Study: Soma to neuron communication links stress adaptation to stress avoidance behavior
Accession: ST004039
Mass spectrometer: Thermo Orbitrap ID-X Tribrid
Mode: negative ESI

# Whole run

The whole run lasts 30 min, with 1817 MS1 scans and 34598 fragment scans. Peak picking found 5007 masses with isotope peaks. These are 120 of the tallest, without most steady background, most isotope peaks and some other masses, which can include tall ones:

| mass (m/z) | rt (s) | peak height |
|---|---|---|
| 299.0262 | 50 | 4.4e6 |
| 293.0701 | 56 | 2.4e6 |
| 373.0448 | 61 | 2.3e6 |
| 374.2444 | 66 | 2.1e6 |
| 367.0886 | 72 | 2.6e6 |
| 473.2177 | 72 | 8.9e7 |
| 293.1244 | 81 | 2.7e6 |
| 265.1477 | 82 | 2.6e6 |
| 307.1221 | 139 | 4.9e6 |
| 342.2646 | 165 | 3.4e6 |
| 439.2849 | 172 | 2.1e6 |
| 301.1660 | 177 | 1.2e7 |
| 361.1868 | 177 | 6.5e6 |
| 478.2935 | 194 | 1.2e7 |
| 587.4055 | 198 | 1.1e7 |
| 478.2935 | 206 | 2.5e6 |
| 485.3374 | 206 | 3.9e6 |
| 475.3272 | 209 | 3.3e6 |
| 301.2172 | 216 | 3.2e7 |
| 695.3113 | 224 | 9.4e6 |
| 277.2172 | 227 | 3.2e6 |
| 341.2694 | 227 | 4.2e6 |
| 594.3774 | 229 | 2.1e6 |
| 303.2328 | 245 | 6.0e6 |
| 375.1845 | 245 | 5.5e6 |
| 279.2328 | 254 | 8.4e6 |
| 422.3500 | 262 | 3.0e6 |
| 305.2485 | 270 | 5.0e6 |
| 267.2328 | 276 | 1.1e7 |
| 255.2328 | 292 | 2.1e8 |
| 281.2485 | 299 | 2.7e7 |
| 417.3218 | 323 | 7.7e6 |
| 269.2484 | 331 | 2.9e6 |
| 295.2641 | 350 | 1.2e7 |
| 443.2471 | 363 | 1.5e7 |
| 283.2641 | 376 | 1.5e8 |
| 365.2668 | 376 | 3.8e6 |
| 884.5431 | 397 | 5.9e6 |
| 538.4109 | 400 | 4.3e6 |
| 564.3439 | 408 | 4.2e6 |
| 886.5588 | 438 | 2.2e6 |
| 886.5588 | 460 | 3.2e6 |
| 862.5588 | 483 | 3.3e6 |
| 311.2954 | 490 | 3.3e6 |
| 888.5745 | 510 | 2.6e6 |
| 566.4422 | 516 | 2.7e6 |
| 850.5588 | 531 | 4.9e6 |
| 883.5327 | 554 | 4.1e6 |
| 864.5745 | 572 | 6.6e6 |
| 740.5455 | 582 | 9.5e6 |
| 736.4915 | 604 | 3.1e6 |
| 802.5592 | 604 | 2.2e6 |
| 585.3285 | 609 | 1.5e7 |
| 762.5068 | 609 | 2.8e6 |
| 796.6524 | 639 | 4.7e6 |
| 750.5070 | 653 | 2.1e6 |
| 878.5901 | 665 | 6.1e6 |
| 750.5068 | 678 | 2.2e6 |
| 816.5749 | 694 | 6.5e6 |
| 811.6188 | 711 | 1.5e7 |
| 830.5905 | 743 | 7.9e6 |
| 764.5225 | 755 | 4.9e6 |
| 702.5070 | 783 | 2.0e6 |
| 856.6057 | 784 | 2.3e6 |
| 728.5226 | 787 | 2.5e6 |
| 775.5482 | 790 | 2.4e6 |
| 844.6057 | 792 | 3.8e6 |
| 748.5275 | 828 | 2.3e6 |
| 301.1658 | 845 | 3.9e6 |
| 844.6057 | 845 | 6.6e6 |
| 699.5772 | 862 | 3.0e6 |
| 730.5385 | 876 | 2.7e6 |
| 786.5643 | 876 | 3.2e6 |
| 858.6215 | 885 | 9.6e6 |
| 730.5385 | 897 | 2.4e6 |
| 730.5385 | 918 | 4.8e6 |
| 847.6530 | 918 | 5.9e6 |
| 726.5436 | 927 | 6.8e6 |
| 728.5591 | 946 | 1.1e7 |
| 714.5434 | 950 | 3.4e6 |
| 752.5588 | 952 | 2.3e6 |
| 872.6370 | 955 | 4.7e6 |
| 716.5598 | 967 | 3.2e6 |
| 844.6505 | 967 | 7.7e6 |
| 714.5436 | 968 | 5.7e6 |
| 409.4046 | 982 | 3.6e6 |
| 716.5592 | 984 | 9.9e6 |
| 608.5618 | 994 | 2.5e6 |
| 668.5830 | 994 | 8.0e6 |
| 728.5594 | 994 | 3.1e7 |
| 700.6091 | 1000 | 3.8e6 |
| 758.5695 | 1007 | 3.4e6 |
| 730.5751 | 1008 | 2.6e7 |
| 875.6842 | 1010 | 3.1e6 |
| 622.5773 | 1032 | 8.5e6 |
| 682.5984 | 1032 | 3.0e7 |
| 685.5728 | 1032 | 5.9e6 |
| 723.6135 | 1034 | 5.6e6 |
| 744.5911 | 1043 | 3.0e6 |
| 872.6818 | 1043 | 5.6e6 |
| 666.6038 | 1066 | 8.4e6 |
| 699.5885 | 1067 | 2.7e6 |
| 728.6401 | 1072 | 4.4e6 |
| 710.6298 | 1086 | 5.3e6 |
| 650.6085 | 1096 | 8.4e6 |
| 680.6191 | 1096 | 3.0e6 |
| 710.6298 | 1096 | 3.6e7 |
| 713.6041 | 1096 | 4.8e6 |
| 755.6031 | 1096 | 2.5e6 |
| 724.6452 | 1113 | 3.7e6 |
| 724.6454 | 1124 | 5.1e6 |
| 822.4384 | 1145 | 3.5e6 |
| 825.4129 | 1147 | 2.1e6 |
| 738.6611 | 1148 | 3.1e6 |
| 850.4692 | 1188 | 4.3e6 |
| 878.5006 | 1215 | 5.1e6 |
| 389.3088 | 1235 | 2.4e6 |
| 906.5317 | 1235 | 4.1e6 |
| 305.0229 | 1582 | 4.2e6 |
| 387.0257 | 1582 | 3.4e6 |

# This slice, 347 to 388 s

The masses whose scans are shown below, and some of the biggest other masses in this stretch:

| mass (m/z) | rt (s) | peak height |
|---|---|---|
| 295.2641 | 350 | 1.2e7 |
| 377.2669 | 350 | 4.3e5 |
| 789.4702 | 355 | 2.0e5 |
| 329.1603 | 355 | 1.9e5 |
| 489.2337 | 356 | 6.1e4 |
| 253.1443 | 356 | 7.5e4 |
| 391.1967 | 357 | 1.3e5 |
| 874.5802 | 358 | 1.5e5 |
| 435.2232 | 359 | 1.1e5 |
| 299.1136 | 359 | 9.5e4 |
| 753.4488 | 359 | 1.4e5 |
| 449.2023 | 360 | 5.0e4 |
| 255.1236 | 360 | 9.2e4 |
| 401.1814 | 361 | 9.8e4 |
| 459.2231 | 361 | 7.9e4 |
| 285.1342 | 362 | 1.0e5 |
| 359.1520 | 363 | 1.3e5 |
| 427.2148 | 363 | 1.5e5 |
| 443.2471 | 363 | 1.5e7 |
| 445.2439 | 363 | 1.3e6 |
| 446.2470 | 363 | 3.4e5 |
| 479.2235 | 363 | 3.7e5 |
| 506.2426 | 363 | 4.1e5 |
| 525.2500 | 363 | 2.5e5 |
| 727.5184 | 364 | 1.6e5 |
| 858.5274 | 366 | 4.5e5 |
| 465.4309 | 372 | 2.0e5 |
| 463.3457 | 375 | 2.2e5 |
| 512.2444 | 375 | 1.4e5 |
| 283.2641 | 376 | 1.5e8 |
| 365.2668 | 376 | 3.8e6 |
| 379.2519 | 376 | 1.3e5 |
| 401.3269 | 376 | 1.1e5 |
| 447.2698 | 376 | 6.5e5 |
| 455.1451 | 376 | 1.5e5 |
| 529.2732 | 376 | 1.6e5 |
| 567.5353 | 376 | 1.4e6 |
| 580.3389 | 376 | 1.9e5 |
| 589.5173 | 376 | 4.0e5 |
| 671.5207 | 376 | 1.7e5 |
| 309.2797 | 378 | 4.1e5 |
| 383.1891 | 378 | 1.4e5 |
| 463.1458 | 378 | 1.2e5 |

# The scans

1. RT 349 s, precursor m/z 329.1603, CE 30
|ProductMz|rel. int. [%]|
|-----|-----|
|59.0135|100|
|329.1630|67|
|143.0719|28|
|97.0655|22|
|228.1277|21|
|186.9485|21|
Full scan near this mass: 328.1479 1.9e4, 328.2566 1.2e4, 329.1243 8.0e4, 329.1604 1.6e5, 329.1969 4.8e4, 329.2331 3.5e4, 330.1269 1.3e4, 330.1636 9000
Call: Tentative formulas, best first: C16H25O7- 0.73. If C16H25O7-: peaks explained: 143.0719 C7H11O3-, 97.0655 C6H9O-, 59.0135 C2H3O2-. The spectrum may be mixed.

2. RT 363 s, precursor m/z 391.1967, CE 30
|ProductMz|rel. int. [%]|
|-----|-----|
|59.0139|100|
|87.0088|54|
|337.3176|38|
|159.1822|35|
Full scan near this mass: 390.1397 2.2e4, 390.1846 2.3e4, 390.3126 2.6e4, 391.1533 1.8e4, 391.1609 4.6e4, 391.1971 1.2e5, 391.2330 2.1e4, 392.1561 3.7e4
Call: Tentative composition C18H31O9-.
Peaks:
59.0139 C2H3O2-
87.0088 C3H3O3-

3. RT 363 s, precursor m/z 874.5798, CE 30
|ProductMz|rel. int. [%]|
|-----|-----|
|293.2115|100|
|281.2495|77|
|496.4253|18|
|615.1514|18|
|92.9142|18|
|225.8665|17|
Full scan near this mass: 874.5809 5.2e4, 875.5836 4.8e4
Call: Probably PC 36:3;O2, C44H82NO10P, as [M+CH3COO]-. A better scan would help confirm this.
Peaks:
281.2495 C18H33O2-
293.2115 C18H29O3-

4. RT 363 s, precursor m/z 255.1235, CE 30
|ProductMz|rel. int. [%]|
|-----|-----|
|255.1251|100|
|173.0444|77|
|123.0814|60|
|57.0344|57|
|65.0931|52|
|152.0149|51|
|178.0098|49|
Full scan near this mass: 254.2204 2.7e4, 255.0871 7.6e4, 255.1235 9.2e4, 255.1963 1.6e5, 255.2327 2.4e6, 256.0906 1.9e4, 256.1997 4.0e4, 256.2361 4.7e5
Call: Tentative composition C13H19O5-. A better scan would help confirm this. The spectrum may be mixed.

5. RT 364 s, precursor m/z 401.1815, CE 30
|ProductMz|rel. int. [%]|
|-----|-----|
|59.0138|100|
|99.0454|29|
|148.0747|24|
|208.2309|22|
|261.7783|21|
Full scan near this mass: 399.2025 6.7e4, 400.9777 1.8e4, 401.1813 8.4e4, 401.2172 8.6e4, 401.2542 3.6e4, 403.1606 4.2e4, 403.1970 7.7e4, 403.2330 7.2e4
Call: Tentative composition C19H29O9-. The spectrum may be mixed.
Peaks:
59.0138 C2H3O2-
99.0454 C5H7O2-

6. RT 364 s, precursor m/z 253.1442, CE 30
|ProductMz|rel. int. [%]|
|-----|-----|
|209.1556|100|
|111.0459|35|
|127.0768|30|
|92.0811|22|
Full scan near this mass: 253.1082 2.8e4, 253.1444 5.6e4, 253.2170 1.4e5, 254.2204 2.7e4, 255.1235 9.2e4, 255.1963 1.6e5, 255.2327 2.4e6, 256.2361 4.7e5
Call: C14H21O4-; most likely C14H22O4 as [M-H]-. No structure assigned. The spectrum may be mixed.
Peaks:
111.0459 C6H7O2- loss of C8H14O2
127.0768 C7H11O2- loss of C7H10O2
209.1556 C13H21O2- loss of CO2
Chance of each structure for C14H22O4 [M-H]-:
C=C1C(=O)OC(CCCCCCCC)C1C(=O)O 26%
4-methyl-2-octyl-5-oxo-2H-furan-3-carboxylic acid, CCCCCCCCC1OC(=O)C(C)=C1C(=O)O 5%
none of these 69%

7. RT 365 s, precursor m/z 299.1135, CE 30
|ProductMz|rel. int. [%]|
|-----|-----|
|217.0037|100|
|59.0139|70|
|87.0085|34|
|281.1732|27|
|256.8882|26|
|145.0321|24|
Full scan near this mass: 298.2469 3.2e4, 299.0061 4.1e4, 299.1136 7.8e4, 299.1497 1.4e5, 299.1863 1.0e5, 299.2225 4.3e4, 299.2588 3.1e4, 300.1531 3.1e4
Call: Tentative composition C14H19O7-. A better scan would help confirm this. The spectrum may be mixed.

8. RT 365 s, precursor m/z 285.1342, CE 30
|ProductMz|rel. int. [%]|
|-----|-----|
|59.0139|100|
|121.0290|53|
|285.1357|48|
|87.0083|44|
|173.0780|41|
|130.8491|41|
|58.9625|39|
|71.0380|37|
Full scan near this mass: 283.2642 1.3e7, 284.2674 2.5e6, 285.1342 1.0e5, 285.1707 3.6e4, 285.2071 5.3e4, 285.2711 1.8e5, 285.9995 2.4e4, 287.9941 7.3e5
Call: Tentative composition C14H21O6-. The spectrum may be mixed.
Peaks:
59.0139 C2H3O2-
87.0083 C3H3O3- loss of C11H18O3
121.0290 C7H5O2- loss of C7H16O4
285.1357 precursor

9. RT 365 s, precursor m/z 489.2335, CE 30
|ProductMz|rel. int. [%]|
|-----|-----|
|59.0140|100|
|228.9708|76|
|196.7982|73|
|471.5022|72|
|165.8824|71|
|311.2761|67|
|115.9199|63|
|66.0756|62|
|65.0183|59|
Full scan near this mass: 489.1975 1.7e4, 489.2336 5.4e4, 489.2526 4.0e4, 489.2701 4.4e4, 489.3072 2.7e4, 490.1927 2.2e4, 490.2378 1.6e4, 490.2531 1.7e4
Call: Tentative composition C23H37O11-. This ion alone may not settle the call. Much of the strong signal is not assigned to this ion. The spectrum may be mixed.

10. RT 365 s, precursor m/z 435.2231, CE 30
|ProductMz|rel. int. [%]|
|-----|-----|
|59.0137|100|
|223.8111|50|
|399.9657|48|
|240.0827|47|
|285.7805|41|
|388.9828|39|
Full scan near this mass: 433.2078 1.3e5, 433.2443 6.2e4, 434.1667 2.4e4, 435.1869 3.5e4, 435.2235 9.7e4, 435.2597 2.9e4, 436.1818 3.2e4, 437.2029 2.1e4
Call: Tentative composition C20H35O10-. A better scan would help confirm this. Much of the strong signal is not assigned to this ion.

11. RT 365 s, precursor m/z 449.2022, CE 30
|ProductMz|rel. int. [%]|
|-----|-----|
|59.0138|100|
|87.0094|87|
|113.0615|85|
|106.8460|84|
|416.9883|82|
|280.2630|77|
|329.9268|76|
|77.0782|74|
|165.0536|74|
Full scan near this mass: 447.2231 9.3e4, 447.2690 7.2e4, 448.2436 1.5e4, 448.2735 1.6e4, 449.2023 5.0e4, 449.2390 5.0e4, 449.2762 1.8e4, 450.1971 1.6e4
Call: Tentative composition C20H33O11-. Much of the strong signal is not assigned to this ion. The spectrum may be mixed.

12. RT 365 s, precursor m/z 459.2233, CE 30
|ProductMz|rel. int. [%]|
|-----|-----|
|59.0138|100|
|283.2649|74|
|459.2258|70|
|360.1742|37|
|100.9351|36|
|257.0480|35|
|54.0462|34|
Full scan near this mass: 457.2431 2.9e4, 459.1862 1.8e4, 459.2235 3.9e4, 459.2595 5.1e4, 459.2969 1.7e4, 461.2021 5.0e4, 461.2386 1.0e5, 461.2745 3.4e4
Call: Tentative composition C22H35O10-. A better scan would help confirm this. The spectrum may be mixed.

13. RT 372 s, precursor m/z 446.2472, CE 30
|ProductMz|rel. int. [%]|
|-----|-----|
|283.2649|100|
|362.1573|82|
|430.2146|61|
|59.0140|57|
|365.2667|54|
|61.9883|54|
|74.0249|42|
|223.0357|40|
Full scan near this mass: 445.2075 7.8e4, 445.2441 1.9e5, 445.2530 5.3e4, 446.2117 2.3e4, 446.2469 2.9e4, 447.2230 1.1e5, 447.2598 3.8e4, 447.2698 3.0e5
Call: Tentative composition C22H37O9-. What was isolated is the M+1 isotope of that ion.

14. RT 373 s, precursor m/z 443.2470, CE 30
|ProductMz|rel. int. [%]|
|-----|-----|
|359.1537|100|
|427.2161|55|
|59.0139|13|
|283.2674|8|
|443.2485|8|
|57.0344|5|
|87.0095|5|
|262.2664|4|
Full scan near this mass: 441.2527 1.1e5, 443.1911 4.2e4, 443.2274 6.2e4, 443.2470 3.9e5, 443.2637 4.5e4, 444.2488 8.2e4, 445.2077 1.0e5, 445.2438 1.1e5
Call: Tentative formulas, best first: C23H39O6S- 0.18; C26H36ClN2O2- 0.16.

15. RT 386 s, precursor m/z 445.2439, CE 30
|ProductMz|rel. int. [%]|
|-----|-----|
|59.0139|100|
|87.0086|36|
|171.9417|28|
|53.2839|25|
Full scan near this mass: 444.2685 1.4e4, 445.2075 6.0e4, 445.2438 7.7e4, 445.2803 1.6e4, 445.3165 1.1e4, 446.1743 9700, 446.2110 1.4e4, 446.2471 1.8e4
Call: Tentative composition C22H37O9-. This ion alone may not settle the call. The spectrum may be mixed.
Peaks:
59.0139 C2H3O2-
87.0086 C3H3O3-

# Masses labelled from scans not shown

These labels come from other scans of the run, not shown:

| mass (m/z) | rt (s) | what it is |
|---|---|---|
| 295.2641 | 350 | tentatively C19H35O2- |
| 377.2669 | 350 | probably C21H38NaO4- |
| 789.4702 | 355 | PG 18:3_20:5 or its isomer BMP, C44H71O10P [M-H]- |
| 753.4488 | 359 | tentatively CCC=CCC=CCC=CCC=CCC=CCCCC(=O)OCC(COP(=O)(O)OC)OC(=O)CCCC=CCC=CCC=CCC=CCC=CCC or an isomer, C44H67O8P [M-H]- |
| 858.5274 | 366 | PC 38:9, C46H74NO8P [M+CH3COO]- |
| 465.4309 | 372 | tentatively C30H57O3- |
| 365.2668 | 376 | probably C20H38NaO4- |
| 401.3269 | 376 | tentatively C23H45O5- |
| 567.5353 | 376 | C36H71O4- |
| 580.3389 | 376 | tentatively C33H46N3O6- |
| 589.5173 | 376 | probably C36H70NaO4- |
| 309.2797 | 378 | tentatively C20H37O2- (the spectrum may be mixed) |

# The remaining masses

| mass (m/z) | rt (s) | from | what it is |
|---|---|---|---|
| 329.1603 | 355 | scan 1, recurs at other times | unassigned (perhaps background, or a peak's tail) |
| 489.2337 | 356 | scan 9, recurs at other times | tentatively C23H37O11- (the spectrum may be mixed) (perhaps background, or a peak's tail) |
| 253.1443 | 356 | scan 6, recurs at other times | probably C14H22O4 [M-H]- (the spectrum may be mixed) (perhaps background, or a peak's tail) |
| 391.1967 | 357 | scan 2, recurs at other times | tentatively C18H31O9- (perhaps background, or a peak's tail) |
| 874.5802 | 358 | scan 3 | likely PC 36:3;O2, C44H82NO10P [M+CH3COO]- |
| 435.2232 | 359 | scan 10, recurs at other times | tentatively C20H35O10- (the spectrum may be mixed) (perhaps background, or a peak's tail) |
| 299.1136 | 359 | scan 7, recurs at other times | tentatively C14H19O7- (the spectrum may be mixed) (perhaps background, or a peak's tail) |
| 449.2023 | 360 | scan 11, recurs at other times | tentatively C20H33O11- (the spectrum may be mixed) (perhaps background, or a peak's tail) |
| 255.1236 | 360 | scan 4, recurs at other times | tentatively C13H19O5- (the spectrum may be mixed) (perhaps background, or a peak's tail) |
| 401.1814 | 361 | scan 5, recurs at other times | tentatively C19H29O9- (the spectrum may be mixed) (perhaps background, or a peak's tail) |
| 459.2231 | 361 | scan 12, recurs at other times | tentatively C22H35O10- (the spectrum may be mixed) (perhaps background, or a peak's tail) |
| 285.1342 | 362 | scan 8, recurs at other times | tentatively C14H21O6- (the spectrum may be mixed) (perhaps background, or a peak's tail) |
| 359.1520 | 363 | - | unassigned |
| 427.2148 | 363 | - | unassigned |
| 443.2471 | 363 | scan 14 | unassigned |
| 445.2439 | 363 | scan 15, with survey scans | probably an isotope peak of 443.2471, and not the ion that its scan alone suggests |
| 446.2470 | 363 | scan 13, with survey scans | probably an isotope peak of 443.2471 |
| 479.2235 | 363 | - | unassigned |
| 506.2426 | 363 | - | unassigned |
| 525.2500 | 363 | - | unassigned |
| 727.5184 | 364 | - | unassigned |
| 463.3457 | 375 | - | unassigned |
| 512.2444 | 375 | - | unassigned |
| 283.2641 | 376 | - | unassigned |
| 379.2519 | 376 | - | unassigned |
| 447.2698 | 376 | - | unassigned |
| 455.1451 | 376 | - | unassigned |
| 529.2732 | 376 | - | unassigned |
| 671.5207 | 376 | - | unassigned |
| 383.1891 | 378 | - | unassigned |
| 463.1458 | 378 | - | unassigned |